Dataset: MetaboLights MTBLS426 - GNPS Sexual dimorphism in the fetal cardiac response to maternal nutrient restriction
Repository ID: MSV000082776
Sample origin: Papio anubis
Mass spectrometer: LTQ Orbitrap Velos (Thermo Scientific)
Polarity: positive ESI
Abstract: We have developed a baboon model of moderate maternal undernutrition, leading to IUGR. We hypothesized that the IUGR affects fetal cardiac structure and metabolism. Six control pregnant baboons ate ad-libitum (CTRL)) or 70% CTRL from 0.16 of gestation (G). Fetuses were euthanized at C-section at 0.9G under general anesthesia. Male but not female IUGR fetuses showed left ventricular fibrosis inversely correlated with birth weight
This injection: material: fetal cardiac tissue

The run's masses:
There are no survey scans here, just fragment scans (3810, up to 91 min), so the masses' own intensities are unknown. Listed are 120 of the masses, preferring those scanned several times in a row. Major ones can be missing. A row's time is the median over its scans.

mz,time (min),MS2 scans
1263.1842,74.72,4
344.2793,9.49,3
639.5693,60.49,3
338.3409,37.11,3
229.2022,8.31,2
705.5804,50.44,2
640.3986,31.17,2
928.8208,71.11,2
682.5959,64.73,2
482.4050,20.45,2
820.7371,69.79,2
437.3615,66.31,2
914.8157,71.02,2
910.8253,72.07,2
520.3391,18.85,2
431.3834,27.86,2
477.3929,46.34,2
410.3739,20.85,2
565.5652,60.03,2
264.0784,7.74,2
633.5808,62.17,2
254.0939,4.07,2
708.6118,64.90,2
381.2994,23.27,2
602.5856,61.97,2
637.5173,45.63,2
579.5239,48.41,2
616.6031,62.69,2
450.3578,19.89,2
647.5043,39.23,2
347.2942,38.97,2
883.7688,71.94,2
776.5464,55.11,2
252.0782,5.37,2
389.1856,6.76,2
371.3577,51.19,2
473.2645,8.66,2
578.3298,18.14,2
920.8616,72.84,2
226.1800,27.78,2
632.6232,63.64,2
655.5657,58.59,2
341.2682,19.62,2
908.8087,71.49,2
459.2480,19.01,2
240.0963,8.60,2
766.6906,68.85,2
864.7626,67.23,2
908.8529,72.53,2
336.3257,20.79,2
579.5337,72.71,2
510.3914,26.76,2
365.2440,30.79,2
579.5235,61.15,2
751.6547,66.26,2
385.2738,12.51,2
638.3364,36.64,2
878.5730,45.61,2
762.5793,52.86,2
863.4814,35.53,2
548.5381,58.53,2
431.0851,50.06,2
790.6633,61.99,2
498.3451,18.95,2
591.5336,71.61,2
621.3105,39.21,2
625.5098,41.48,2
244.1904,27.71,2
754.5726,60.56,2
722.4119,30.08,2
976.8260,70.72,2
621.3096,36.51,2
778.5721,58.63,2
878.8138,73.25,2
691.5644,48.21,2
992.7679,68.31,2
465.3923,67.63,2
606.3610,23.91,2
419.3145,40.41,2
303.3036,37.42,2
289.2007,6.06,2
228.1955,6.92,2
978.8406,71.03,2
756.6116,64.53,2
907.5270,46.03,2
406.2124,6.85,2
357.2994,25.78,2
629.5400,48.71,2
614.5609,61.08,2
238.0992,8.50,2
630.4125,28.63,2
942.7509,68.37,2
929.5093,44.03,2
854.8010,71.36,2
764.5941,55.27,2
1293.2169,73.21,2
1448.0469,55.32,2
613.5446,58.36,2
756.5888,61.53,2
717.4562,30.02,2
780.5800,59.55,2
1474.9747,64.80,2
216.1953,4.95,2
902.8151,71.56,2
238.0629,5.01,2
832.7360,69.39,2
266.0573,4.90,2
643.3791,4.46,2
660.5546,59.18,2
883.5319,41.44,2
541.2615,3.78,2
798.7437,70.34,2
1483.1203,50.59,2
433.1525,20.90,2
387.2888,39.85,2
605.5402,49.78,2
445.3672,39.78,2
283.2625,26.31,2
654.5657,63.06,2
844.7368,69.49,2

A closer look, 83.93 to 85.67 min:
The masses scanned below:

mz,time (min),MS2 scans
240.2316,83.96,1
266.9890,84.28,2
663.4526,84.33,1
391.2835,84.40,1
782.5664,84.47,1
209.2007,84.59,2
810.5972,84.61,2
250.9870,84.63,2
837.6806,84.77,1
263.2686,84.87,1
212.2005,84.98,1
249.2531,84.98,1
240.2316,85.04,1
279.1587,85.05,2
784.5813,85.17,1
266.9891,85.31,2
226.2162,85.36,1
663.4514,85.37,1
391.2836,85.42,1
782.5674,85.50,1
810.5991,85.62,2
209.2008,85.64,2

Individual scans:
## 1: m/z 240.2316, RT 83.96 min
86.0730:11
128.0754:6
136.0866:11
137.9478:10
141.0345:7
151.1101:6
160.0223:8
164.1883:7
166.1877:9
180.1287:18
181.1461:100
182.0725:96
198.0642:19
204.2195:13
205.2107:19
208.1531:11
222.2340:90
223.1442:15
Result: Best ion formula, uncertain: C15H30NO+. Much of the strong signal is not assigned to this ion.

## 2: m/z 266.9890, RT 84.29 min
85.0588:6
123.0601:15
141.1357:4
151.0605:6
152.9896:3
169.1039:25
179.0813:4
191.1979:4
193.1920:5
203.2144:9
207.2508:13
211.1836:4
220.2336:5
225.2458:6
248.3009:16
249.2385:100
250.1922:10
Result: Reads as inorganic or metal-containing ion. A better scan would help confirm this. Confidence 0.78.

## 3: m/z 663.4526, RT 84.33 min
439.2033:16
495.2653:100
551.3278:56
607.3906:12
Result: Putatively Tris(2,4-di-tert-butylphenyl)phosphate (C42H63O4P, [M+H]+): CC(C)(C)c1cc(C(C)(C)C)ccc1OP(=O)(Oc1ccc(C(C)(C)C)cc1C(C)(C)C)Oc1ccc(C(C)(C)C)cc1C(C)(C)C.
Assigned peaks: 439.2033: C26H32O4P+; 495.2653: C30H40O4P+; 551.3278: C34H48O4P+; 607.3906: C38H56O4P+ (C4H8 lost)

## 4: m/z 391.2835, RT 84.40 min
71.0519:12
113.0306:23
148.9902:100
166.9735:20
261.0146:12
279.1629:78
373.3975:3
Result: Best ion formula, uncertain: C24H39O4+. Much of the strong signal is not assigned to this ion.

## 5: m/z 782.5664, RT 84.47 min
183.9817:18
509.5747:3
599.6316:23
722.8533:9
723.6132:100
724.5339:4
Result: The ion is C42H82NNaO8P+. A better scan would help confirm this. Much of the strong signal is not assigned to this ion.

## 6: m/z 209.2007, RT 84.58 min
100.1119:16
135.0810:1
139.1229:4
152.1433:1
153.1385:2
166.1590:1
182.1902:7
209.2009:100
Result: C13H25N2+; most likely C13H24N2 as [M+H]+. No structure assigned. Confidence 0.82.
Assigned peaks: 100.1119: C6H14N+; 139.1229: C8H15N2+ (C5H10 lost); 152.1433: C10H18N+ (C3H7N lost); 153.1385: C9H17N2+ (C4H8 lost); 166.1590: C11H20N+ (C2H5N lost); 182.1902: C12H24N+ (HCN lost); 209.2009: precursor

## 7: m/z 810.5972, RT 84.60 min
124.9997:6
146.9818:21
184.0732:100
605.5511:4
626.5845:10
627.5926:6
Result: The ion is C44H86NNaO8P+. Confidence 0.95.
Assigned peaks: 146.9818: C2H5NaO4P+; 627.5926: C39H79O5+

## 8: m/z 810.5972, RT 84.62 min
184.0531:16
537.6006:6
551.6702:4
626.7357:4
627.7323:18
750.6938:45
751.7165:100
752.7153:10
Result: Best ion formula, uncertain: C46H85NO8P+. A better scan would help confirm this. Much of the strong signal is not assigned to this ion.

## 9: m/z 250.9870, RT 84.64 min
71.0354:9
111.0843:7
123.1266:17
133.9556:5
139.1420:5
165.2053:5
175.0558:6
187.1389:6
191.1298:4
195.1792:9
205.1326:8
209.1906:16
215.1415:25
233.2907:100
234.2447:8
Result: Reads as inorganic or metal-containing ion. A better scan would help confirm this. Confidence 0.78.

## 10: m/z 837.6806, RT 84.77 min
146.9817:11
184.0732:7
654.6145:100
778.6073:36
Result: Probably SM 42:1;O2, C47H95N2O6P, as [M+Na]+. Confidence 0.83.
Assigned peaks: 146.9817: C2H5NaO4P+; 778.6073: C44H86NNaO6P+ (C3H9N lost)

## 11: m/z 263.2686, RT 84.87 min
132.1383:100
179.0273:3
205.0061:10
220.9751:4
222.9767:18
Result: Best ion formula, uncertain: C14H35N2O2+. Confidence 0.81.
Assigned peaks: 132.1383: C7H18NO+

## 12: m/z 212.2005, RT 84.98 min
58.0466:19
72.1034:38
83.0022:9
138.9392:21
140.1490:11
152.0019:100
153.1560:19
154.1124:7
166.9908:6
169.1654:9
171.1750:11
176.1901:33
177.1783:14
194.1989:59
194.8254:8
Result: Best ion formula, uncertain: C13H26NO+. Much of the strong signal is not assigned to this ion.

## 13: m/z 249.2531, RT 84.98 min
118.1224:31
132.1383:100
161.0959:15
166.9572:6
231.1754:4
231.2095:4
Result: By mass alone: 132.1383 C7H18NO+, 118.1224 C6H16NO+. No formula scored well. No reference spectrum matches.

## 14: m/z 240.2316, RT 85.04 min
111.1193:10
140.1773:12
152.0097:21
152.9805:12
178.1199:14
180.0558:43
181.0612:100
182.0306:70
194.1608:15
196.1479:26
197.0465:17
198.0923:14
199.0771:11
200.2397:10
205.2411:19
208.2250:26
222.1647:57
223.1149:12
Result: Best ion formula, uncertain: C15H30NO+. Much of the strong signal is not assigned to this ion.

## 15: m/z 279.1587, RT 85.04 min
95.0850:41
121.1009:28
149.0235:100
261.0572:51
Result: C16H23O4+; most likely C16H22O4 as [M+H]+. No structure assigned. Confidence 0.92.
Assigned peaks: 95.0850: C7H11+; 121.1009: C9H13+; 149.0235: C8H5O3+
Structure candidates for C16H22O4 [M+H]+, most likely first: 27% Dibutyl phthalate, CCCCOC(=O)c1ccccc1C(=O)OCCCC; 73% not listed

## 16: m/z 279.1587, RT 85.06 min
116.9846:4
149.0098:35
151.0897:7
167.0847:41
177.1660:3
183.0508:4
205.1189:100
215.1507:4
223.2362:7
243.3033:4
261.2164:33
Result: The ion is C16H23O4+. A better scan would help confirm this. Much of the strong signal is not assigned to this ion.

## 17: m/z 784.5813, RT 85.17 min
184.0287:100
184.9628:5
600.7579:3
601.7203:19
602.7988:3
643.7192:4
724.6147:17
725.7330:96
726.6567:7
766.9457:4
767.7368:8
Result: Best ion formula, uncertain: C44H83NO8P+.

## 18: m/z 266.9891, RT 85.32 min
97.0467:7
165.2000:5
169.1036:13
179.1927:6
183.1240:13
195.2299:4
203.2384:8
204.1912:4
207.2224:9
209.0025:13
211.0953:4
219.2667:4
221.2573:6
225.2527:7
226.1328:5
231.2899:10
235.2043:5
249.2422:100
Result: Reads as inorganic or metal-containing ion. A better scan would help confirm this. Confidence 0.78.

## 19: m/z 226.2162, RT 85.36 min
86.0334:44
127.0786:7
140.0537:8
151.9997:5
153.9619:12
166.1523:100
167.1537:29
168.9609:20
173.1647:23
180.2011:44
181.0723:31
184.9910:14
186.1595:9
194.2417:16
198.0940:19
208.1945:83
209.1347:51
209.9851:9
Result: Best ion formula, uncertain: C14H28NO+. This ion alone may not settle the call. Much of the strong signal is not assigned to this ion.

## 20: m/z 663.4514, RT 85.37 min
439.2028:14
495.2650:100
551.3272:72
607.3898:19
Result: Likely Tris(2,4-di-tert-butylphenyl)phosphate, CC(C)(C)c1ccc(OP(=O)(Oc2ccc(C(C)(C)C)cc2C(C)(C)C)Oc2ccc(C(C)(C)C)cc2C(C)(C)C)c(C(C)(C)C)c1 (C42H63O4P, [M+H]+). Confidence 0.80.
Assigned peaks: 439.2028: C26H32O4P+; 495.2650: C30H40O4P+; 551.3272: C34H48O4P+; 607.3898: C38H56O4P+ (C4H8 lost)
Structure candidates for C42H63O4P [M+H]+, most likely first: 80% Tris(2,4-di-tert-butylphenyl)phosphate, CC(C)(C)c1ccc(OP(=O)(Oc2ccc(C(C)(C)C)cc2C(C)(C)C)Oc2ccc(C(C)(C)C)cc2C(C)(C)C)c(C(C)(C)C)c1; 4% tris(3,5-ditert-butylphenyl) phosphate, CC(C)(C)c1cc(OP(=O)(Oc2cc(C(C)(C)C)cc(C(C)(C)C)c2)Oc2cc(C(C)(C)C)cc(C(C)(C)C)c2)cc(C(C)(C)C)c1; 16% not listed

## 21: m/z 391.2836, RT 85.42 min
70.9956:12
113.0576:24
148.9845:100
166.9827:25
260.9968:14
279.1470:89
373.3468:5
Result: Best ion formula, uncertain: C24H39O4+. A better scan would help confirm this. Much of the strong signal is not assigned to this ion.

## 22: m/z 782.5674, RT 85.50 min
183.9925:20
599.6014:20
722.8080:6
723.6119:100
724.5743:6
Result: Best ion formula, uncertain: C44H81NO8P+. A better scan would help confirm this. Much of the strong signal is not assigned to this ion.

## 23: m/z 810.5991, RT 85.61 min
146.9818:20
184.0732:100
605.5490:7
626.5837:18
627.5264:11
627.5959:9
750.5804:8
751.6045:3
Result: C46H85NO8P+; most likely C46H84NO8P as [M+H]+. No structure assigned. Confidence 0.98. Class: Glycerophospholipids.
Assigned peaks: 184.0732: C5H15NO4P+; 605.5490: C39H73O4+; 750.5804: C44H81NO6P+ (C2H4O2 lost)

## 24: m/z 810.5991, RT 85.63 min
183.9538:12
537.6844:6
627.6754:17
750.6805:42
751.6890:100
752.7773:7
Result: Best ion formula, uncertain: C46H85NO8P+. Much of the strong signal is not assigned to this ion.

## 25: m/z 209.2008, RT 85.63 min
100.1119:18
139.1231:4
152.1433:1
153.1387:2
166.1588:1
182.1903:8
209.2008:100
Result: C13H25N2+; most likely C13H24N2 as [M+H]+. No structure assigned. Confidence 0.82.
Assigned peaks: 100.1119: C6H14N+; 139.1231: C8H15N2+ (C5H10 lost); 153.1387: C9H17N2+ (C4H8 lost); 166.1588: C11H20N+ (C2H5N lost); 182.1903: C12H24N+ (HCN lost); 209.2008: precursor

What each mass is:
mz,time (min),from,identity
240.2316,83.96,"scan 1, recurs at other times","tentatively C15H30NO+ (the spectrum may be mixed) (perhaps background, or a peak's tail)"
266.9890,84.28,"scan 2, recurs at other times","probably an inorganic or metal-containing ion (perhaps background, or a peak's tail)"
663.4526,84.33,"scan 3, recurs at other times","putatively Tris(2,4-di-tert-butylphenyl)phosphate, C42H63O4P [M+H]+, usually a lab contaminant (perhaps background, or a peak's tail)"
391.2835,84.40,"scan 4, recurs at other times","tentatively C24H39O4+ (the spectrum may be mixed) (perhaps background, or a peak's tail)"
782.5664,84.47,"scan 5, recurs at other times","probably C42H82NNaO8P+ (the spectrum may be mixed) (perhaps background, or a peak's tail)"
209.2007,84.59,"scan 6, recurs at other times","probably C13H24N2 [M+H]+ (perhaps background, or a peak's tail)"
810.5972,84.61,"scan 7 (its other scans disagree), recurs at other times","C44H86NNaO8P+ (perhaps background, or a peak's tail)"
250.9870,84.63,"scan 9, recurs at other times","probably an inorganic or metal-containing ion (perhaps background, or a peak's tail)"
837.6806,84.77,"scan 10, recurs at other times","likely SM 42:1;O2, C47H95N2O6P [M+Na]+ (perhaps background, or a peak's tail)"
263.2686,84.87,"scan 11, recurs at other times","tentatively C14H35N2O2+ (perhaps background, or a peak's tail)"
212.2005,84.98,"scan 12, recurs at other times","tentatively C13H26NO+ (the spectrum may be mixed) (perhaps background, or a peak's tail)"
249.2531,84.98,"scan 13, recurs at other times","unassigned (perhaps background, or a peak's tail)"
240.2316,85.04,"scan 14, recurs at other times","tentatively C15H30NO+ (the spectrum may be mixed) (perhaps background, or a peak's tail)"
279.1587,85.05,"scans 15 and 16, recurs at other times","probably C16H22O4 [M+H]+ (perhaps background, or a peak's tail)"
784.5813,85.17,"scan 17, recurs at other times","tentatively C44H83NO8P+ (perhaps background, or a peak's tail)"
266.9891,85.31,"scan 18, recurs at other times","probably an inorganic or metal-containing ion (perhaps background, or a peak's tail)"
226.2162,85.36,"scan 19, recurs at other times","tentatively C14H28NO+ (the spectrum may be mixed) (perhaps background, or a peak's tail)"
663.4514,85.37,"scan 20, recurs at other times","likely Tris(2,4-di-tert-butylphenyl)phosphate, C42H63O4P [M+H]+, usually a lab contaminant (perhaps background, or a peak's tail)"
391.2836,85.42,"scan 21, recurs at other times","tentatively C24H39O4+ (the spectrum may be mixed) (perhaps background, or a peak's tail)"
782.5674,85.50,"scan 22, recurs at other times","tentatively C44H81NO8P+ (the spectrum may be mixed) (perhaps background, or a peak's tail)"
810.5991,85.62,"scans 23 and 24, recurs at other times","probably C46H84NO8P [M+H]+ (perhaps background, or a peak's tail)"
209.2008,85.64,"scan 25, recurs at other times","probably C13H24N2 [M+H]+ (perhaps background, or a peak's tail)"